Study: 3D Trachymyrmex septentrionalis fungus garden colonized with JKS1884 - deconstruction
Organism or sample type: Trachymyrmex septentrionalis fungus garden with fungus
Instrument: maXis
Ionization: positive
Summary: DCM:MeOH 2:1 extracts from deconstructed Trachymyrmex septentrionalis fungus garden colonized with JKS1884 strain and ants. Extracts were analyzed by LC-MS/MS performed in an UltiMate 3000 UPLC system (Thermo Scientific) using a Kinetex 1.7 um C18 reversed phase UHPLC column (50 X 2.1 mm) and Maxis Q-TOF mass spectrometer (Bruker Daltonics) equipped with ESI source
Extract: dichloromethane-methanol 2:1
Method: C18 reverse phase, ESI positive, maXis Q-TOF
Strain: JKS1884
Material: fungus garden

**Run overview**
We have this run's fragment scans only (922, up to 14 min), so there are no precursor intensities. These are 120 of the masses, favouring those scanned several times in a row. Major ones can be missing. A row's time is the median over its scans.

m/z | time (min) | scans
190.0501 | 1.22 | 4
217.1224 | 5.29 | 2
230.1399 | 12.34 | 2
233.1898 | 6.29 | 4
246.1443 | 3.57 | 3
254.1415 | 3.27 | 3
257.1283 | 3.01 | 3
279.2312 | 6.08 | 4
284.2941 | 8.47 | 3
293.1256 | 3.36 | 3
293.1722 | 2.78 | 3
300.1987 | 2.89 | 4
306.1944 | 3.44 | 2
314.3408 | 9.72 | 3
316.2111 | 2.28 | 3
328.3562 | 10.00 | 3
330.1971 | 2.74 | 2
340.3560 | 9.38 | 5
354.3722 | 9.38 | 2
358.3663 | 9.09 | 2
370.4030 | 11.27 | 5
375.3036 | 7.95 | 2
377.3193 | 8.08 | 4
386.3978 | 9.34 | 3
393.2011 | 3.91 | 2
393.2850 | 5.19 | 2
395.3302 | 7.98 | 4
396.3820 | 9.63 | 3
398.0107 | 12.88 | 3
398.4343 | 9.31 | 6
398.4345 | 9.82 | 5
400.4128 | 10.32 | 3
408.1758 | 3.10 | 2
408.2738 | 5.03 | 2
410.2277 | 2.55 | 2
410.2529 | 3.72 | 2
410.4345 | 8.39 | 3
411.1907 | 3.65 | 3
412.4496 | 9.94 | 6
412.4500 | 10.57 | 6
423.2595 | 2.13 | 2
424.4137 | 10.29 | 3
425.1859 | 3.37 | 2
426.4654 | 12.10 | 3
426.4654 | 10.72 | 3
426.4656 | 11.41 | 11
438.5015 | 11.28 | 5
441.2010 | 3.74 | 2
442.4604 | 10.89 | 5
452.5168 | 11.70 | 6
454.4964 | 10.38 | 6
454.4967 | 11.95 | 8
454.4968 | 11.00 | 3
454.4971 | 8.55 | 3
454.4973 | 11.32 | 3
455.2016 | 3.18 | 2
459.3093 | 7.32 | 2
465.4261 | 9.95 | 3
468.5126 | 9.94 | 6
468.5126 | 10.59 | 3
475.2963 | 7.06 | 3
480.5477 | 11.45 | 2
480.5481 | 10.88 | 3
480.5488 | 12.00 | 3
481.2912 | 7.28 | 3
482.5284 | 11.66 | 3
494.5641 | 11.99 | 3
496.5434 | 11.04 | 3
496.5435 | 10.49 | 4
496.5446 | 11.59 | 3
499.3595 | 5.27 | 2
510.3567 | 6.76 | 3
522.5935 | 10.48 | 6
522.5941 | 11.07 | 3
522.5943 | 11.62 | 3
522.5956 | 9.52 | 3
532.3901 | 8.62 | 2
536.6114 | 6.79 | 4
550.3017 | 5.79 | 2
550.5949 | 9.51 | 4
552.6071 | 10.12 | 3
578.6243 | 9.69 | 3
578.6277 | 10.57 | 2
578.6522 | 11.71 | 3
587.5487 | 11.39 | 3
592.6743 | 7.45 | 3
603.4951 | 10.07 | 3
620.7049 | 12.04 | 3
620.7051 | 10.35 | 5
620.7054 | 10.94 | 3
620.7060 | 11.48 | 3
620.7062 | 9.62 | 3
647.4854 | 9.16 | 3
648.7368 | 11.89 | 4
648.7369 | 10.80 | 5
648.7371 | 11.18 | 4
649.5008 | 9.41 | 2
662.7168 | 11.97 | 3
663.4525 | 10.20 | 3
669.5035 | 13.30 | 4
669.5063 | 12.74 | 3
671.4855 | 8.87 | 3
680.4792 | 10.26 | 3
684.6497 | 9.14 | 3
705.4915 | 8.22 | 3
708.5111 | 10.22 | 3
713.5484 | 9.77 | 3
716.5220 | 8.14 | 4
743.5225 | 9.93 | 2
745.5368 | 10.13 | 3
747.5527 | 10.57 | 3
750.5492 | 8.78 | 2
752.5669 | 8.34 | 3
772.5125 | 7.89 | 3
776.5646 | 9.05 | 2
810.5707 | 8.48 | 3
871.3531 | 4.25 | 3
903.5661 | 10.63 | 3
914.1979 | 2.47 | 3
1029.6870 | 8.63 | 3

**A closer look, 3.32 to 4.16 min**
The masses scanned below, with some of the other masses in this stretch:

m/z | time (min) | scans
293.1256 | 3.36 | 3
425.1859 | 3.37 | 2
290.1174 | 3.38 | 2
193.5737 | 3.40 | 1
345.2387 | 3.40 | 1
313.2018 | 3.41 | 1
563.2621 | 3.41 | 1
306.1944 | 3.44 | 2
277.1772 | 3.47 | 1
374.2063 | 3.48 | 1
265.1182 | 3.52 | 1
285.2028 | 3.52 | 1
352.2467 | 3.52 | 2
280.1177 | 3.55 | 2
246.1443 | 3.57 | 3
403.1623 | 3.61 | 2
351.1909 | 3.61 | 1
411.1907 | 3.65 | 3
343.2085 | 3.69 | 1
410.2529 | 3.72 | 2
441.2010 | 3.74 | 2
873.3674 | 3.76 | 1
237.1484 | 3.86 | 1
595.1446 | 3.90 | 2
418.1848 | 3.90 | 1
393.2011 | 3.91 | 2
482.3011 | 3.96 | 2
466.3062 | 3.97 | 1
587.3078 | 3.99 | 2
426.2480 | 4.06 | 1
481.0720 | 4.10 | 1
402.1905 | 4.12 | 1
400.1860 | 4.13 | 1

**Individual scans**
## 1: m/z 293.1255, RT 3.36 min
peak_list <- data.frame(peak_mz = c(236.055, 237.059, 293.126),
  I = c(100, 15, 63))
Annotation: Likely Quinolactacin A, CCC(C)C1N=C(O)c2c1n(C)c1ccccc1c2=O (C16H18N2O2, [M+Na]+).
Chance of each structure for C16H18N2O2 [M+Na]+:
- Quinolactacin A, CCC(C)C1N=C(O)c2c1n(C)c1ccccc1c2=O (0.74)
- Quinolactacin E, CC(C)CC1NC(=O)c2c1n(C)c1ccccc1c2=O (0.04)
- other (0.22)

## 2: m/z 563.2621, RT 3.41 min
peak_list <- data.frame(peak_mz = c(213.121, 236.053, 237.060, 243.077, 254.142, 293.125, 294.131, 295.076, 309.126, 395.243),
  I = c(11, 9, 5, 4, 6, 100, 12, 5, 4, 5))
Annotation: Elutes with scan 1, and the two masses fit one molecule, C16H18N2O2, as [M+Na]+ there and [2M+Na]+ here. The ion is then C32H36N4NaO4+.

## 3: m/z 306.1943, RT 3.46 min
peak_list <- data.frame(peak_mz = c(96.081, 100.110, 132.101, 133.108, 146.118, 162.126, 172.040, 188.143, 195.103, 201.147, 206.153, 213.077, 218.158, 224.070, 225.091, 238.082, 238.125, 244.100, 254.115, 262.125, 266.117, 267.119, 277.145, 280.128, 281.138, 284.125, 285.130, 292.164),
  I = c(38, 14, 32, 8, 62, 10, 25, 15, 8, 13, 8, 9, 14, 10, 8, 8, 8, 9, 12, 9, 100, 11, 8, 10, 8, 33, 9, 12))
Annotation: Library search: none. No formula scored well. Small ions: 146.118 C7H16NO2+, 96.081 C6H10N+.

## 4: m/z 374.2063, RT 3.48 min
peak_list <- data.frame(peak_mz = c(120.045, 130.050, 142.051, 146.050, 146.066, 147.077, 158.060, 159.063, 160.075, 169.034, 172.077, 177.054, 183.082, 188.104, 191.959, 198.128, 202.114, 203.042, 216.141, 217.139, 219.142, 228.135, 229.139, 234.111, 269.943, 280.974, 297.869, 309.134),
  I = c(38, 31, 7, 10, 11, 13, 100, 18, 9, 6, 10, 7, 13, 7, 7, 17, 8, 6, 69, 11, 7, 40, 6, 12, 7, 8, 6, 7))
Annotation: C20H28N3O4+; most likely C20H27N3O4 as [M+H]+. No structure assigned.
Chance of each structure for C20H27N3O4 [M+H]+:
- Solitumine A, C=CC(C)(C)C1Nc2ccccc2C(=O)C1CNC(=O)CCC(N)C(=O)O (0.38)
- Solitumidine C, C=CC(C)(C)C1(CCNC(=O)CCC(N)C(=O)O)C(=O)Nc2ccccc21 (0.08)
- other (0.54)

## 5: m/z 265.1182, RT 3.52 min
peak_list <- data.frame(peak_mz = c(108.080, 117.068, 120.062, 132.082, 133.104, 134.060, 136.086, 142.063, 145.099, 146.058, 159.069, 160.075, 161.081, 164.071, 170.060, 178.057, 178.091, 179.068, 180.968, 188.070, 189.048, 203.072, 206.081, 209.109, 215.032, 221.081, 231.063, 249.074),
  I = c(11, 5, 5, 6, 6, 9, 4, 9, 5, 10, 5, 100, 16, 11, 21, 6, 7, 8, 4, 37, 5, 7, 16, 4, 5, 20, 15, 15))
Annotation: Tentative composition C13H17N2O4+.

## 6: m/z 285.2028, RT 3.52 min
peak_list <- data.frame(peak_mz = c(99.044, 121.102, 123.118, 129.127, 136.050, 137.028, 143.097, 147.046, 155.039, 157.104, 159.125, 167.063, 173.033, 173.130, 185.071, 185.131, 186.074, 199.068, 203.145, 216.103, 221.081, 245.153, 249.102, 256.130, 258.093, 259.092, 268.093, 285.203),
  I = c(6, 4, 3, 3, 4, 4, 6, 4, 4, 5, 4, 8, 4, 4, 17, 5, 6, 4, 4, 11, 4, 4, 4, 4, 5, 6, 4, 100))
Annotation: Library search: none. No formula scored well.

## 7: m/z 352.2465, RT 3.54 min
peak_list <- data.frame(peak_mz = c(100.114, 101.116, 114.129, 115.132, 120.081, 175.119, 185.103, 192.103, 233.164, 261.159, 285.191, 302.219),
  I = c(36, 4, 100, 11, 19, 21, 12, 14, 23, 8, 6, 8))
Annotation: Tentative composition C20H34NO4+. This scan alone may not settle the call.

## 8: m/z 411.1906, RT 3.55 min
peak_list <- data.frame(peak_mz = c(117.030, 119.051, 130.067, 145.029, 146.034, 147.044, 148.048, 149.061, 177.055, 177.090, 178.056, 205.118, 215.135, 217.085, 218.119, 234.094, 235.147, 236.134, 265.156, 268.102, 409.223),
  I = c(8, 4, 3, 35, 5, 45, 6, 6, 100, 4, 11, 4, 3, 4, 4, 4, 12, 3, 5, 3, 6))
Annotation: Likely COc1cc(C=CC(=O)NCCCCNC(=O)C=Cc2ccc(O)cc2)ccc1O (C23H26N2O5, [M+H]+). Class: Cinnamic acids and derivatives.
Chance of each structure for C23H26N2O5 [M+H]+:
- COc1cc(C=CC(=O)NCCCCNC(=O)C=Cc2ccc(O)cc2)ccc1O (0.76)
- other (0.24)

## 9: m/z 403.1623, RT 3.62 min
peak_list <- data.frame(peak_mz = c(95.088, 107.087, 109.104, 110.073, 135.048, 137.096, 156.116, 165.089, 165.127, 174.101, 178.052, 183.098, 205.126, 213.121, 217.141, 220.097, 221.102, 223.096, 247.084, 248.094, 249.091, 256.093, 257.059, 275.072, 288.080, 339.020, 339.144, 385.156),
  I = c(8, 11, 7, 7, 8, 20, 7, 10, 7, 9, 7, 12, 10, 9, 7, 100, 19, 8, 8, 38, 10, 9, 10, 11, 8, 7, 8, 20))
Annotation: Tentative composition C22H24N2NaO4+.

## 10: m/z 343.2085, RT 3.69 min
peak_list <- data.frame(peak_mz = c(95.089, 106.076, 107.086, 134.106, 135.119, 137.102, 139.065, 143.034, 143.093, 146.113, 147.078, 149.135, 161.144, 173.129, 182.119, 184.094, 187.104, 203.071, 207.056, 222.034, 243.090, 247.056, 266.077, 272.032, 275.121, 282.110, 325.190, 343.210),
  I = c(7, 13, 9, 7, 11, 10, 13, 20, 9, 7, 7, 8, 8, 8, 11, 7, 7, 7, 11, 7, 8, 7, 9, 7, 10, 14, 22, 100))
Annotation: Tentative composition C16H32NaO6+. This scan alone may not settle the call.

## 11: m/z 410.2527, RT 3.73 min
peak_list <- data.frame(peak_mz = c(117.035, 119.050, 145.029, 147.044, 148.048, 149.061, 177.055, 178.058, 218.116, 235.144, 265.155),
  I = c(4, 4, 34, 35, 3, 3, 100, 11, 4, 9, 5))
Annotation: Tentative composition C22H36NO6+.
Chance of each structure for C22H32O6 [M+NH4]+:
- COc1cc(C=CC(=O)OCCCCCCCCCCCC(=O)O)ccc1O (in silico) (0.15)
- other (0.85)

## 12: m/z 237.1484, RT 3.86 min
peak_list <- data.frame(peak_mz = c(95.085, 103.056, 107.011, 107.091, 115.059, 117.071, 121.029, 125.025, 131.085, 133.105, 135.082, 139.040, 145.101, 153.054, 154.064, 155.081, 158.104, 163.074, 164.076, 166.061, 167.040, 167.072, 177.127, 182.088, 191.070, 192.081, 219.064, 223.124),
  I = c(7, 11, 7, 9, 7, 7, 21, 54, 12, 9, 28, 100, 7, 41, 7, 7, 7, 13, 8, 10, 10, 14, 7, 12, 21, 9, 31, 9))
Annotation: C14H21O3+; most likely C14H20O3 as [M+H]+. No structure assigned.

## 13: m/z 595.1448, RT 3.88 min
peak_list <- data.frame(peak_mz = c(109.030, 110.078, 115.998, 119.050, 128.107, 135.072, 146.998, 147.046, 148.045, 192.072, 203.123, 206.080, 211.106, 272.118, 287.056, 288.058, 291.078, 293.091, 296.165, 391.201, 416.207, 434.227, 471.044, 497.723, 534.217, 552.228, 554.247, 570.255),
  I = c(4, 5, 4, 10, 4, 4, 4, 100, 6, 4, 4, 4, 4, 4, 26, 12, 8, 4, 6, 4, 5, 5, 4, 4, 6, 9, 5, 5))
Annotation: Ion formula C30H27O13+; adduct and structure open. Much of the strong signal is not assigned to this ion.

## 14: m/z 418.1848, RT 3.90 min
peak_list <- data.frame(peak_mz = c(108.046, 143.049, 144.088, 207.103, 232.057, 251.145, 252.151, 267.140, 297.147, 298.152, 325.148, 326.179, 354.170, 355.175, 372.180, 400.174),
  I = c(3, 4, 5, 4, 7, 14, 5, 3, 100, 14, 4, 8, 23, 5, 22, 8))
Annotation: Tentative composition C22H28NO7+. This scan alone may not settle the call.

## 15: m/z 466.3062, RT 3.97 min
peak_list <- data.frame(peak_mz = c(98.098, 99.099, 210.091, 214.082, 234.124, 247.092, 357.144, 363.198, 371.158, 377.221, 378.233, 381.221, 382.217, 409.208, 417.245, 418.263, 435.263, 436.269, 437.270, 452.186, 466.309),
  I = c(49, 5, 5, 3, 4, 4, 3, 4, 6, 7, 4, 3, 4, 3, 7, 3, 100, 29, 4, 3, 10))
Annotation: C28H40N3O3+; most likely C28H39N3O3 as [M+H]+. No structure assigned.
Chance of each structure for C28H39N3O3 [M+H]+:
- Deoxycitrinadin B, CNC12CN3C(C)CCCC3CC1C(C)(C)C1(C2)C(=O)Nc2c(C(=O)C3OC3(C)C)cccc21 (0.51)
- CNC12CN3C(C)CC(O)CC3CC1(O)C(C)(C)C1(C2)C(=O)Nc2c(C#CC(C)C)cccc21 (0.04)
- other (0.45)

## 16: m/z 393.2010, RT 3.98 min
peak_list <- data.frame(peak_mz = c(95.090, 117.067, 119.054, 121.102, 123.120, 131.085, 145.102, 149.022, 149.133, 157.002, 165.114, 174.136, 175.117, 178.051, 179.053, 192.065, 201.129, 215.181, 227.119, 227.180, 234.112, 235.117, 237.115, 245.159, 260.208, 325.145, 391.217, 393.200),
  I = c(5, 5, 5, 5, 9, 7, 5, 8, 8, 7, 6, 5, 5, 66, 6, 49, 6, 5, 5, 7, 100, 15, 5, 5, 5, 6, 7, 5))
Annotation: Tentative composition C20H29N2O6+. This scan alone may not settle the call.

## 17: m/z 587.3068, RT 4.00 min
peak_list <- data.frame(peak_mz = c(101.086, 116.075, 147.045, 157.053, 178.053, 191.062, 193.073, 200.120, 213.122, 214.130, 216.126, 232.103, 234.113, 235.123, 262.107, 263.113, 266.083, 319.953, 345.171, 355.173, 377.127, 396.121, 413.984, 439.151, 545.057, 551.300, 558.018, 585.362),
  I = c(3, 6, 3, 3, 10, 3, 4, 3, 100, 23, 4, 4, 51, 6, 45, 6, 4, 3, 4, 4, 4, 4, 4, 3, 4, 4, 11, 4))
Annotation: C30H43N4O8+; most likely C30H42N4O8 as [M+H]+. No structure assigned. Another ion of the same compound would help confirm this.

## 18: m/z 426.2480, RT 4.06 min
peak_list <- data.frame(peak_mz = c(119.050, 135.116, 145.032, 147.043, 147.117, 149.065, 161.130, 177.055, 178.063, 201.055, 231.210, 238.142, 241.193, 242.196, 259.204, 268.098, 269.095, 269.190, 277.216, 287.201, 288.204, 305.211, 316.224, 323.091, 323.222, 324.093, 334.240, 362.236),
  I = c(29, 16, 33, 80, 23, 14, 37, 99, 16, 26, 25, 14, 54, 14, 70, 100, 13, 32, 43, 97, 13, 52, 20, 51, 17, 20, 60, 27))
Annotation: Tentative composition C22H36NO7+. This scan alone may not settle the call.

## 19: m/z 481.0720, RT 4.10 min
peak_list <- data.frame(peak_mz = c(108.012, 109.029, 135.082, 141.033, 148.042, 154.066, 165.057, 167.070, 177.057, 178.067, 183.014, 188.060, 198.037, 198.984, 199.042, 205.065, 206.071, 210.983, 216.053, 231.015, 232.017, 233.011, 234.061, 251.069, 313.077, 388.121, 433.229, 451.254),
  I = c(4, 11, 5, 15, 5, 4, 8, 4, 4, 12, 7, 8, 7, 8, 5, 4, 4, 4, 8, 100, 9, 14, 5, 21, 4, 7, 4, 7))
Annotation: C20H21N2O8S2+; most likely C20H20N2O8S2 as [M+H]+. No structure assigned.
Chance of each structure for C20H20N2O8S2 [M+H]+:
- Gliovirin, COc1ccc(C2SSC34CC56OC5C=CC(O)C6ON3C(=O)C2NC4=O)c(O)c1OC (0.17)
- COc1ccc(C2SC3NC(=O)C4(CC56OC5C=CC(O)C6ON4C3=O)S2)c(O)c1OC (0.06)
- other (0.77)

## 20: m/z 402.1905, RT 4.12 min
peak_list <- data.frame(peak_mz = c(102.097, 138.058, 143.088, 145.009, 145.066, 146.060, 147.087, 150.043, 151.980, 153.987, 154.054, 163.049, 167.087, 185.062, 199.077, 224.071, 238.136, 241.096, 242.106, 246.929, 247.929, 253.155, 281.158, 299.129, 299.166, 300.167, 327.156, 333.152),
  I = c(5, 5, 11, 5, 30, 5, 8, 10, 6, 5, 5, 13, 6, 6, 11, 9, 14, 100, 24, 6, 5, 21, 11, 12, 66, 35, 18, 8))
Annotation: C22H28NO6+; most likely C22H27NO6 as [M+H]+. No structure assigned. This scan alone may not settle the call.

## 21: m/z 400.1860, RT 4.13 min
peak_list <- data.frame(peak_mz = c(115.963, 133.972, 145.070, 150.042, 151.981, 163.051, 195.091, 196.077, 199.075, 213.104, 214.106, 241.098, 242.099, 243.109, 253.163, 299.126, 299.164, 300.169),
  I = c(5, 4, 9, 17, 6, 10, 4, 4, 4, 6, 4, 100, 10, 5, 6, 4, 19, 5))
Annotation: C21H26N3O5+; most likely C21H25N3O5 as [M+H]+. No structure assigned.

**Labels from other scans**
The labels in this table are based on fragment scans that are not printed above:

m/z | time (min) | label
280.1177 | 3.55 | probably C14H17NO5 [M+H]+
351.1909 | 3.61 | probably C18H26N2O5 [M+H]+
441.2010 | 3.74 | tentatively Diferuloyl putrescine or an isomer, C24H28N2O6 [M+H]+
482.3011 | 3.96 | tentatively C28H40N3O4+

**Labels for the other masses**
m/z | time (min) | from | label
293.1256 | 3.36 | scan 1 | likely Quinolactacin A, C16H18N2O2 [M+Na]+
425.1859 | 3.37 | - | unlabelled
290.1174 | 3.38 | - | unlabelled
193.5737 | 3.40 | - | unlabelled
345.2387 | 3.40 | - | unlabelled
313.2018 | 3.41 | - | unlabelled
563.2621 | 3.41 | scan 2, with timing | probably [2M+Na]+ of the molecule that gives 293.1256 (likely Quinolactacin A)
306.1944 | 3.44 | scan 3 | unlabelled
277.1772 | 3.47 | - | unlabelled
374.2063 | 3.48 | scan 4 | probably C20H27N3O4 [M+H]+
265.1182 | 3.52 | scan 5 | tentatively C13H17N2O4+
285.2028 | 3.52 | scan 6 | unlabelled
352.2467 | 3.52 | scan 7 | tentatively C20H34NO4+
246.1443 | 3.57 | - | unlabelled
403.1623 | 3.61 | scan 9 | tentatively C22H24N2NaO4+
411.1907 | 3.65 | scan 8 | likely COc1cc(C=CC(=O)NCCCCNC(=O)C=Cc2ccc(O)cc2)ccc1O, C23H26N2O5 [M+H]+
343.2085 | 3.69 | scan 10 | tentatively C16H32NaO6+
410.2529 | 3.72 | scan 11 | tentatively C22H36NO6+
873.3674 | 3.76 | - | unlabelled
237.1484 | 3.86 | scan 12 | probably C14H20O3 [M+H]+
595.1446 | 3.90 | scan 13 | probably C30H27O13+ (the spectrum may be mixed)
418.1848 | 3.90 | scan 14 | tentatively C22H28NO7+
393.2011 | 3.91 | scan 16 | tentatively C20H29N2O6+
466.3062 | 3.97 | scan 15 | probably C28H39N3O3 [M+H]+
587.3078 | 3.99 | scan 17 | probably C30H42N4O8 [M+H]+
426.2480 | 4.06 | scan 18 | tentatively C22H36NO7+
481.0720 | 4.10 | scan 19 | probably C20H20N2O8S2 [M+H]+
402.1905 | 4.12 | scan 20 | probably C22H27NO6 [M+H]+
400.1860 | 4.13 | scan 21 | probably C21H25N3O5 [M+H]+

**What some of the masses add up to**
- At 3.36 min, 2 masses probably come from one molecule, likely Quinolactacin A (C16H18N2O2): 293.1256 [M+Na]+ and 563.2621 [2M+Na]+.